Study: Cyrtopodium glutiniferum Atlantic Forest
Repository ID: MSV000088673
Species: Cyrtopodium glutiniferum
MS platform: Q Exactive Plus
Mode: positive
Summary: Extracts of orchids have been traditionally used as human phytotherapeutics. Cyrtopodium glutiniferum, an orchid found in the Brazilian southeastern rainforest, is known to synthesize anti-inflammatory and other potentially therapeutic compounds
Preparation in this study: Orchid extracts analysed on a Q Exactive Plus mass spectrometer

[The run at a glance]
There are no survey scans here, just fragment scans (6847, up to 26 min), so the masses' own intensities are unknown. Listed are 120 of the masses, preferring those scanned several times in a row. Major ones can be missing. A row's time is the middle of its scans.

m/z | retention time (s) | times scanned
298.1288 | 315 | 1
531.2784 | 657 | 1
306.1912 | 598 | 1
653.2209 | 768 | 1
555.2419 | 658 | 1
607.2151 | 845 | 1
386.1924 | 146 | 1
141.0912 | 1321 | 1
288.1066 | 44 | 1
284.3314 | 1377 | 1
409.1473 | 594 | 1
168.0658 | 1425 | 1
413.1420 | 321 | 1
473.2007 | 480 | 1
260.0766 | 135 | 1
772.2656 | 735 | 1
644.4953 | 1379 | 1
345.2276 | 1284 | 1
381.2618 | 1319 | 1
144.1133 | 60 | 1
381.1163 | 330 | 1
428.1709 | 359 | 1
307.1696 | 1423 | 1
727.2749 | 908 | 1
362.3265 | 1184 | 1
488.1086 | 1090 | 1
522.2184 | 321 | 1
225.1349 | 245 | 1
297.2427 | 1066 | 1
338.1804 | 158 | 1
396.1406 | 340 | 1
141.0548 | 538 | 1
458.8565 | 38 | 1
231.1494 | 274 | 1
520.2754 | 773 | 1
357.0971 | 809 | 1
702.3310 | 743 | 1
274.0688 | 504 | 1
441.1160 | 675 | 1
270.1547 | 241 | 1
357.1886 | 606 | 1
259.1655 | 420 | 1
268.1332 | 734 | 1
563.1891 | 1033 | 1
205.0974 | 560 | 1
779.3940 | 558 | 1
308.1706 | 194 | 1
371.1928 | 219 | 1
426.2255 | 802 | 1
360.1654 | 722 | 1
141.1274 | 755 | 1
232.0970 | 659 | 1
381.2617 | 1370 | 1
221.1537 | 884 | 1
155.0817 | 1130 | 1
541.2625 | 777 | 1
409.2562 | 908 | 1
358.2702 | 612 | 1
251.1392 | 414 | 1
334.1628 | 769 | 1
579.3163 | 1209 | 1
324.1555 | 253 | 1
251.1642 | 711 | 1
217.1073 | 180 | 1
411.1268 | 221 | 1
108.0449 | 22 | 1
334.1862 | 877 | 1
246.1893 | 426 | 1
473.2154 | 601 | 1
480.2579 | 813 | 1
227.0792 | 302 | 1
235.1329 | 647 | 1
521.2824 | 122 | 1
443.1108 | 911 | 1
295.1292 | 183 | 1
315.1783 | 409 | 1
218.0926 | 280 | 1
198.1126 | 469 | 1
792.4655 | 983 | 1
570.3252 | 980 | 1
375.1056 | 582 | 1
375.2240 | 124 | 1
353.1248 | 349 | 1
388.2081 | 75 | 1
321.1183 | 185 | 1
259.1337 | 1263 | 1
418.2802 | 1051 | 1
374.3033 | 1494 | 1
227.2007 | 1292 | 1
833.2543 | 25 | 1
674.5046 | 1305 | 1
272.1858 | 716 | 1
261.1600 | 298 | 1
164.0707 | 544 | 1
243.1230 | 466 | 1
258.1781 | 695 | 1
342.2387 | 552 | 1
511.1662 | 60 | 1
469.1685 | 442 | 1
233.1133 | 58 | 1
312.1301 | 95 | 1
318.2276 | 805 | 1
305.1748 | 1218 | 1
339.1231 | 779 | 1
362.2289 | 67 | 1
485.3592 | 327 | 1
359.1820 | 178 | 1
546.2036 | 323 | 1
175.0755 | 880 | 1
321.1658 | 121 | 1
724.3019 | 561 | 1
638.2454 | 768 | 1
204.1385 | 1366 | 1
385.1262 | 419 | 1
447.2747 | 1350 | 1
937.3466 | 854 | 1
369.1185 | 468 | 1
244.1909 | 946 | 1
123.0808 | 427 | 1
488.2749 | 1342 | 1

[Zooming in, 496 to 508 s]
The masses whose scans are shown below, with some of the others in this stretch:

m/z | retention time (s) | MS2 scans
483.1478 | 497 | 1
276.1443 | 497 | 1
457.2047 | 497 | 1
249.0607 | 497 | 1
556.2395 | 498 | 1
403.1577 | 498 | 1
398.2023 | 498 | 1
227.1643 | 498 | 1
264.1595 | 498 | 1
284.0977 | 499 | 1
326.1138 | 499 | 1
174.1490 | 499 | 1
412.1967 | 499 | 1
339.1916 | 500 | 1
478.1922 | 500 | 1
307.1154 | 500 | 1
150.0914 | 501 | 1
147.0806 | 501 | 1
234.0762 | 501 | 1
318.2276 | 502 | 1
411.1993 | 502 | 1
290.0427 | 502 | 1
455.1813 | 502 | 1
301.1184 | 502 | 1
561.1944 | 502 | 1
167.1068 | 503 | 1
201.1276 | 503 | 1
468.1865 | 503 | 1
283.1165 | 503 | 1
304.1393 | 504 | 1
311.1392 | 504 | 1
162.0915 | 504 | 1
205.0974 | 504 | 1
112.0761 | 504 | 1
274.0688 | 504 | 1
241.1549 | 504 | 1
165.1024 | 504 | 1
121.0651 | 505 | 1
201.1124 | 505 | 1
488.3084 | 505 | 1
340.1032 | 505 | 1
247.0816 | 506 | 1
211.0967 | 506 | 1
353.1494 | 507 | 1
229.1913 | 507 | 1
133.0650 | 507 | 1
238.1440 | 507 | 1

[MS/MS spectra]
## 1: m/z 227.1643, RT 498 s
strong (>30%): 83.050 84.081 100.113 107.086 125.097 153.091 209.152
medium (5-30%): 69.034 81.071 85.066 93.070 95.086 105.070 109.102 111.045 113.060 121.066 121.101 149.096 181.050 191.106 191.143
Precursor loses 2 H2O to 191.143. Small ions: 125.097 C8H13O+, 107.086 C8H11+, 93.070 C7H9+, 83.050 C5H7O+, 69.034 C4H5O+. No confident formula. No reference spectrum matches.

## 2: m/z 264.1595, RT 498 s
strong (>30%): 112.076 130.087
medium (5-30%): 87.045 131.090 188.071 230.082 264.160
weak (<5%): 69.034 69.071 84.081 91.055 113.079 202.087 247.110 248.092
Composition C15H22NO3+; not identified further. Confidence 1.00.

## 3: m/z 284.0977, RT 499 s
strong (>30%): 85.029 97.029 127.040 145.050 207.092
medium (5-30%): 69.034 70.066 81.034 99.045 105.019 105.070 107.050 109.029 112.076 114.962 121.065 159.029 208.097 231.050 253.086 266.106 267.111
Composition C9H18NO9+; not identified further. Confidence 0.98.

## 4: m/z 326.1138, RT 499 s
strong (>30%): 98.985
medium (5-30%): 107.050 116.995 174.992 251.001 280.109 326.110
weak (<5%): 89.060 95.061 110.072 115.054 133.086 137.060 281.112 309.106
Precursor loses CH2O2 to 280.109. Small ions: 107.050 C7H7O+. No confident formula. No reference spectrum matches.

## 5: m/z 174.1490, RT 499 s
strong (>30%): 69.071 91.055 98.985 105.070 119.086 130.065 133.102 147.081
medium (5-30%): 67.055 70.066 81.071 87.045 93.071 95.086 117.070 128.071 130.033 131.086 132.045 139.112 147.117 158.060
Precursor loses H2O + NH3 to 139.112. Likely formula C9H19NO2 ([M+H]+, ion C9H20NO2+). Some main peaks are unassigned, so the spectrum may be mixed.

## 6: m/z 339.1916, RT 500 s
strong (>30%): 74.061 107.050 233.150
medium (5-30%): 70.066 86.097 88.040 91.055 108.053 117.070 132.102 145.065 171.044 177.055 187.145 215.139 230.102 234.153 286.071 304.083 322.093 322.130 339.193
Likely formula C17H26N2O5 ([M+H]+, ion C17H27N2O5+). Confidence 0.92. Class: Carboxylic acids and derivatives.

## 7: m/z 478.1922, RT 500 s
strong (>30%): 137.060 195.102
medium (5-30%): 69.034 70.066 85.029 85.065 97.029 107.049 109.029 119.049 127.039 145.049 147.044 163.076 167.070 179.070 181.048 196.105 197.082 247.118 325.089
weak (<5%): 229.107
Tentative composition C20H32NO12+. Confidence 0.86.

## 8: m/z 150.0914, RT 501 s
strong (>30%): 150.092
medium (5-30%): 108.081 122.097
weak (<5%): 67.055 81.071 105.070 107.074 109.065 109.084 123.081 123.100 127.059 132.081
Composition C9H12NO+; not identified further. Confidence 1.00.

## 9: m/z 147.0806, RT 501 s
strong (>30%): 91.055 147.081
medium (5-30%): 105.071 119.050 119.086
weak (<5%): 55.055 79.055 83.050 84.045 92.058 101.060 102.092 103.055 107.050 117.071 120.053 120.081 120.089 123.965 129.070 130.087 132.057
Composition C10H11O+; not identified further. Confidence 1.00. Class: Benzene and substituted derivatives.

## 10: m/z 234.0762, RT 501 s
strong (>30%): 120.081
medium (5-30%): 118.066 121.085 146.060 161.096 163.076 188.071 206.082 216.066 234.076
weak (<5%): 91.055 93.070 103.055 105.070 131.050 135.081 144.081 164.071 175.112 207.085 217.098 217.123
Precursor loses CO to 206.082, CH2O2 to 188.071. [M+H-H2O]+ of C12H13NO5; best candidate, uncertain: n-carboxyacetyl-d-phenylalanine, O=C(O)CC(=O)NC(Cc1ccccc1)C(=O)O. Confidence 0.51. Class: Carboxylic acids and derivatives.
Structure candidates for C12H13NO5 [M+H-H2O]+, most likely first: 0.51 n-carboxyacetyl-d-phenylalanine, O=C(O)CC(=O)NC(Cc1ccccc1)C(=O)O | 0.49 not listed

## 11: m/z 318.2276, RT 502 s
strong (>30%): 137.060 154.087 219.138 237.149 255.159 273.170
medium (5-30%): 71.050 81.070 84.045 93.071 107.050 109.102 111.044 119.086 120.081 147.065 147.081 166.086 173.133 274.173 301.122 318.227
Precursor loses C2H7N to 273.170. Small ions: 111.044 C6H7O2+, 109.102 C8H13+, 107.050 C7H7O+, 93.071 C7H9+, 84.045 C4H6NO+. Formula candidates: C16H32NO5+ 0.59. If right, neutral C16H31NO5, [M+H]+. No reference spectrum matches.

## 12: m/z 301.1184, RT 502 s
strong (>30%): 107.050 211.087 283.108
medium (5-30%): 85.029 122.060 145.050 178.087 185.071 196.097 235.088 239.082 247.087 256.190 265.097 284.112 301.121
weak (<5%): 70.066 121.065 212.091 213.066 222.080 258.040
Likely formula C16H16N2O4 ([M+H]+, ion C16H17N2O4+). Confidence 0.92. Class: Harmala alkaloids.
Structure candidates for C16H16N2O4 [M+H]+, most likely first: 0.55 3,4,5-trihydroxy-1-(9H-pyrido[3,4-b]indol-1-yl)pentan-1-one, O=C(CC(O)C(O)CO)c1nccc2c1[nH]c1ccccc12 | 0.03 3,4,5-trihydroxy-2-(9H-pyrido[3,4-b]indol-1-yl)pentanal, O=CC(c1nccc2c1[nH]c1ccccc12)C(O)C(O)CO | 0.42 not listed

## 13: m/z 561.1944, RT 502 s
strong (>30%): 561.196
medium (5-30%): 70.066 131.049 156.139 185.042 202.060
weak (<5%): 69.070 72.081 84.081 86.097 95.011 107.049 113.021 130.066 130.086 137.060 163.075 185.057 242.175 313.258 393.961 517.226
Small ions: 156.139 C9H18NO+, 131.049 C9H7O+, 107.049 C7H7O+, 86.097 C5H12N+, 84.081 C5H10N+. No confident formula. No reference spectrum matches.

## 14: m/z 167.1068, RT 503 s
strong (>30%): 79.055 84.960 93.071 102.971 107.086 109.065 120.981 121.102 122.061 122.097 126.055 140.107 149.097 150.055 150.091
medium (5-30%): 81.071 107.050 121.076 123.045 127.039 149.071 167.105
Precursor loses H2O to 149.097, CH2O2 to 121.102, C2H4O2 to 107.086. Likely formula C10H14O2 ([M+H]+, ion C10H15O2+).

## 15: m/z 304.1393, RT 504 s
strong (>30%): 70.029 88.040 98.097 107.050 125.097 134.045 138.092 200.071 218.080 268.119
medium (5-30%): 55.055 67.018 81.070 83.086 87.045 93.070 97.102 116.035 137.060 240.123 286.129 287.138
Composition C13H22NO7+; not identified further. Confidence 1.00. Class: Carboxylic acids and derivatives.

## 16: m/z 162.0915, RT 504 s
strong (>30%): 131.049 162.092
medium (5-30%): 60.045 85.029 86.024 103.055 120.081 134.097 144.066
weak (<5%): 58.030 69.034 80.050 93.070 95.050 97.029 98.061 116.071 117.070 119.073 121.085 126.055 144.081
Composition C10H12NO+; not identified further. Confidence 0.99.

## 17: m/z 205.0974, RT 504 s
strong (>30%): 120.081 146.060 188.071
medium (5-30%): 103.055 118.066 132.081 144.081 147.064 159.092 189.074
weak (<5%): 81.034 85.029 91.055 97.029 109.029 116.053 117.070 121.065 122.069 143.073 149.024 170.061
Composition C11H13N2O2+; not identified further. Confidence 1.00.

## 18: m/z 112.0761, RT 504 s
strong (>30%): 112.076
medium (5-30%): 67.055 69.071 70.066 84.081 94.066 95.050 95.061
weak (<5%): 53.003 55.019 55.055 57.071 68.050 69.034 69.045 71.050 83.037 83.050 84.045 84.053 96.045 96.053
Composition C6H10NO+; not identified further. Confidence 1.00.
Structure candidates, most likely first: 0.29 vigabatrin, C=CC(N)CCC(=O)O as [M+H-H2O]+ | 0.10 1,3,4,5-tetrahydroazepin-2-one, O=C1CCCC=CN1 as [M+H]+ | 0.04 3-methyl-2,5-dihydro-1H-pyridin-6-one, CC1=CCC(=O)NC1 as [M+H]+ | 0.57 not listed

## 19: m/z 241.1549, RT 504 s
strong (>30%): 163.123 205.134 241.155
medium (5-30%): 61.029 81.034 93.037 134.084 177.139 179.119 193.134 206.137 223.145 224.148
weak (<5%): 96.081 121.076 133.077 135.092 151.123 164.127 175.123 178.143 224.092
Likely formula C12H20N2O3 ([M+H]+, ion C12H21N2O3+). Confidence 1.00. Class: Diazines.
Structure candidates for C12H20N2O3 [M+H]+, most likely first: 0.21 4-(5-butylpyrazin-2-yl)butane-1,2,3-triol, CCCCc1cnc(CC(O)C(O)CO)cn1 | 0.11 4-(6-butylpyrazin-2-yl)butane-1,2,3-triol, CCCCc1cncc(CC(O)C(O)CO)n1 | 0.68 not listed

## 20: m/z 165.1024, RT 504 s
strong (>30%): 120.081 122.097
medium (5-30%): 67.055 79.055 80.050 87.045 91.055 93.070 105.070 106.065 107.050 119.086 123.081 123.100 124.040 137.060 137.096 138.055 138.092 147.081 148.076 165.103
Likely formula C9H12N2O ([M+H]+, ion C9H13N2O+). Confidence 0.85.

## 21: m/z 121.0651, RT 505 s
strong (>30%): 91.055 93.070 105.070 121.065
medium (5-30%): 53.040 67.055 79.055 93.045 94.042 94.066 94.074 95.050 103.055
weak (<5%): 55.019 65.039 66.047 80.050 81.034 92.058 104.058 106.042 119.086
Precursor loses H2O to 103.055, CO to 93.070, CH2O to 91.055, C2H2O to 79.055. Composition C8H9O+; not identified further. Confidence 1.00.

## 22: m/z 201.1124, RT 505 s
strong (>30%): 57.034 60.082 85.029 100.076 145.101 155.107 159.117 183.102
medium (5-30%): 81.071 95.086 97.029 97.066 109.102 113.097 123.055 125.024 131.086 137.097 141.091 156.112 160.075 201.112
Precursor loses H2O to 183.102, CH2O2 to 155.107, C2H4O2 to 141.091, CH2O2 + H2O to 137.097. Small ions: 155.107 C9H15O2+, 141.091 C8H13O2+, 109.102 C8H13+, 95.086 C7H11+, 85.029 C4H5O2+. No confident formula. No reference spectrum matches.

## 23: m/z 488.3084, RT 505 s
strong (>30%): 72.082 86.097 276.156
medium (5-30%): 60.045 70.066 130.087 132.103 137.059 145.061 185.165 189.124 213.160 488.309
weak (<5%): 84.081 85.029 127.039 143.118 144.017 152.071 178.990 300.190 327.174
Likely formula C22H41N5O7 ([M+H]+, ion C22H42N5O7+). Confidence 0.95. Class: Polypeptides.

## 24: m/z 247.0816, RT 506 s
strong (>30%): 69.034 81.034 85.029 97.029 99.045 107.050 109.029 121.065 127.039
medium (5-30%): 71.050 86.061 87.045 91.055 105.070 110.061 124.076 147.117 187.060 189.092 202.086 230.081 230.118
Composition C10H15O7+; not identified further. Confidence 0.99.

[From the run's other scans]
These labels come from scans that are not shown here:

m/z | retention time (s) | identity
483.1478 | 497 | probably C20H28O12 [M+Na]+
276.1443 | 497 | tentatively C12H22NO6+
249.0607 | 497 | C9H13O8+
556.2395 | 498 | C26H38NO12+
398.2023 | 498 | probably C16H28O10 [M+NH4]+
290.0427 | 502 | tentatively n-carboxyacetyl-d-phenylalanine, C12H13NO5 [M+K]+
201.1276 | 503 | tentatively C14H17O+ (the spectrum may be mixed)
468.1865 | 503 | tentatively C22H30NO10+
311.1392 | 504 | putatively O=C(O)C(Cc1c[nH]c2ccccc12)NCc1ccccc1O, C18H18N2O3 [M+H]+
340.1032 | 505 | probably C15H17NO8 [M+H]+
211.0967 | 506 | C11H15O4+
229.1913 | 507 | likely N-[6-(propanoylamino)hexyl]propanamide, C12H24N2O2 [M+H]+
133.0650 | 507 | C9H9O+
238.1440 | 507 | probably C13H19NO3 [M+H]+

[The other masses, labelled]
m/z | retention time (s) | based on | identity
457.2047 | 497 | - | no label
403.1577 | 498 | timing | probably [M+Na]+ of the molecule that gives 398.2023 (C16H28O10)
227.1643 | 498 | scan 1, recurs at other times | no label (perhaps background, or a peak's tail)
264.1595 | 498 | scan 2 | C15H22NO3+
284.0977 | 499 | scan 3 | C9H18NO9+
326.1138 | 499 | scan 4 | no label
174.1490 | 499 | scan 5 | probably C9H19NO2 [M+H]+ (the spectrum may be mixed)
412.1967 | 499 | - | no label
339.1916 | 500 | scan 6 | probably C17H26N2O5 [M+H]+
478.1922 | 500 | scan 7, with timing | probably [M+NH4]+ of the molecule that gives 483.1478 (C20H28O12)
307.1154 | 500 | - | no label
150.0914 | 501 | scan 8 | C9H12NO+
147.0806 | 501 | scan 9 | C10H11O+
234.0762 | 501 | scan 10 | tentatively n-carboxyacetyl-d-phenylalanine, C12H13NO5 [M+H-H2O]+
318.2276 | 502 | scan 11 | no label
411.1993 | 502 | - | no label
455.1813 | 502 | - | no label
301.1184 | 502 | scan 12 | probably C16H16N2O4 [M+H]+
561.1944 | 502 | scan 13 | no label
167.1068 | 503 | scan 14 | probably C10H14O2 [M+H]+
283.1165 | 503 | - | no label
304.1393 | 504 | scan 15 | C13H22NO7+
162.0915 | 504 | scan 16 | C10H12NO+
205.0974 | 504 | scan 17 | C11H13N2O2+
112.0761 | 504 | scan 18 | C6H10NO+
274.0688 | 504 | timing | probably [M+Na]+ of the molecule that gives 290.0427 (tentatively n-carboxyacetyl-d-phenylalanine)
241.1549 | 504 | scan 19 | probably C12H20N2O3 [M+H]+
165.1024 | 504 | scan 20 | probably C9H12N2O [M+H]+
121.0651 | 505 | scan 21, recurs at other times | C8H9O+ (perhaps background, or a peak's tail)
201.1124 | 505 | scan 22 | no label
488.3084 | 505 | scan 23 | probably C22H41N5O7 [M+H]+
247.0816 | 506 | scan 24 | C10H15O7+
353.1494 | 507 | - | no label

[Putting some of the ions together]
- At 497 s, 2 masses probably come from one molecule, C20H28O12: 483.1478 [M+Na]+ and 478.1922 [M+NH4]+.
- At 498 s, 2 masses probably come from one molecule, C16H28O10: 398.2023 [M+NH4]+ and 403.1577 [M+Na]+.
- At 502 s, 2 masses probably come from one molecule, tentatively n-carboxyacetyl-d-phenylalanine (C12H13NO5): 290.0427 [M+K]+ and 274.0688 [M+Na]+.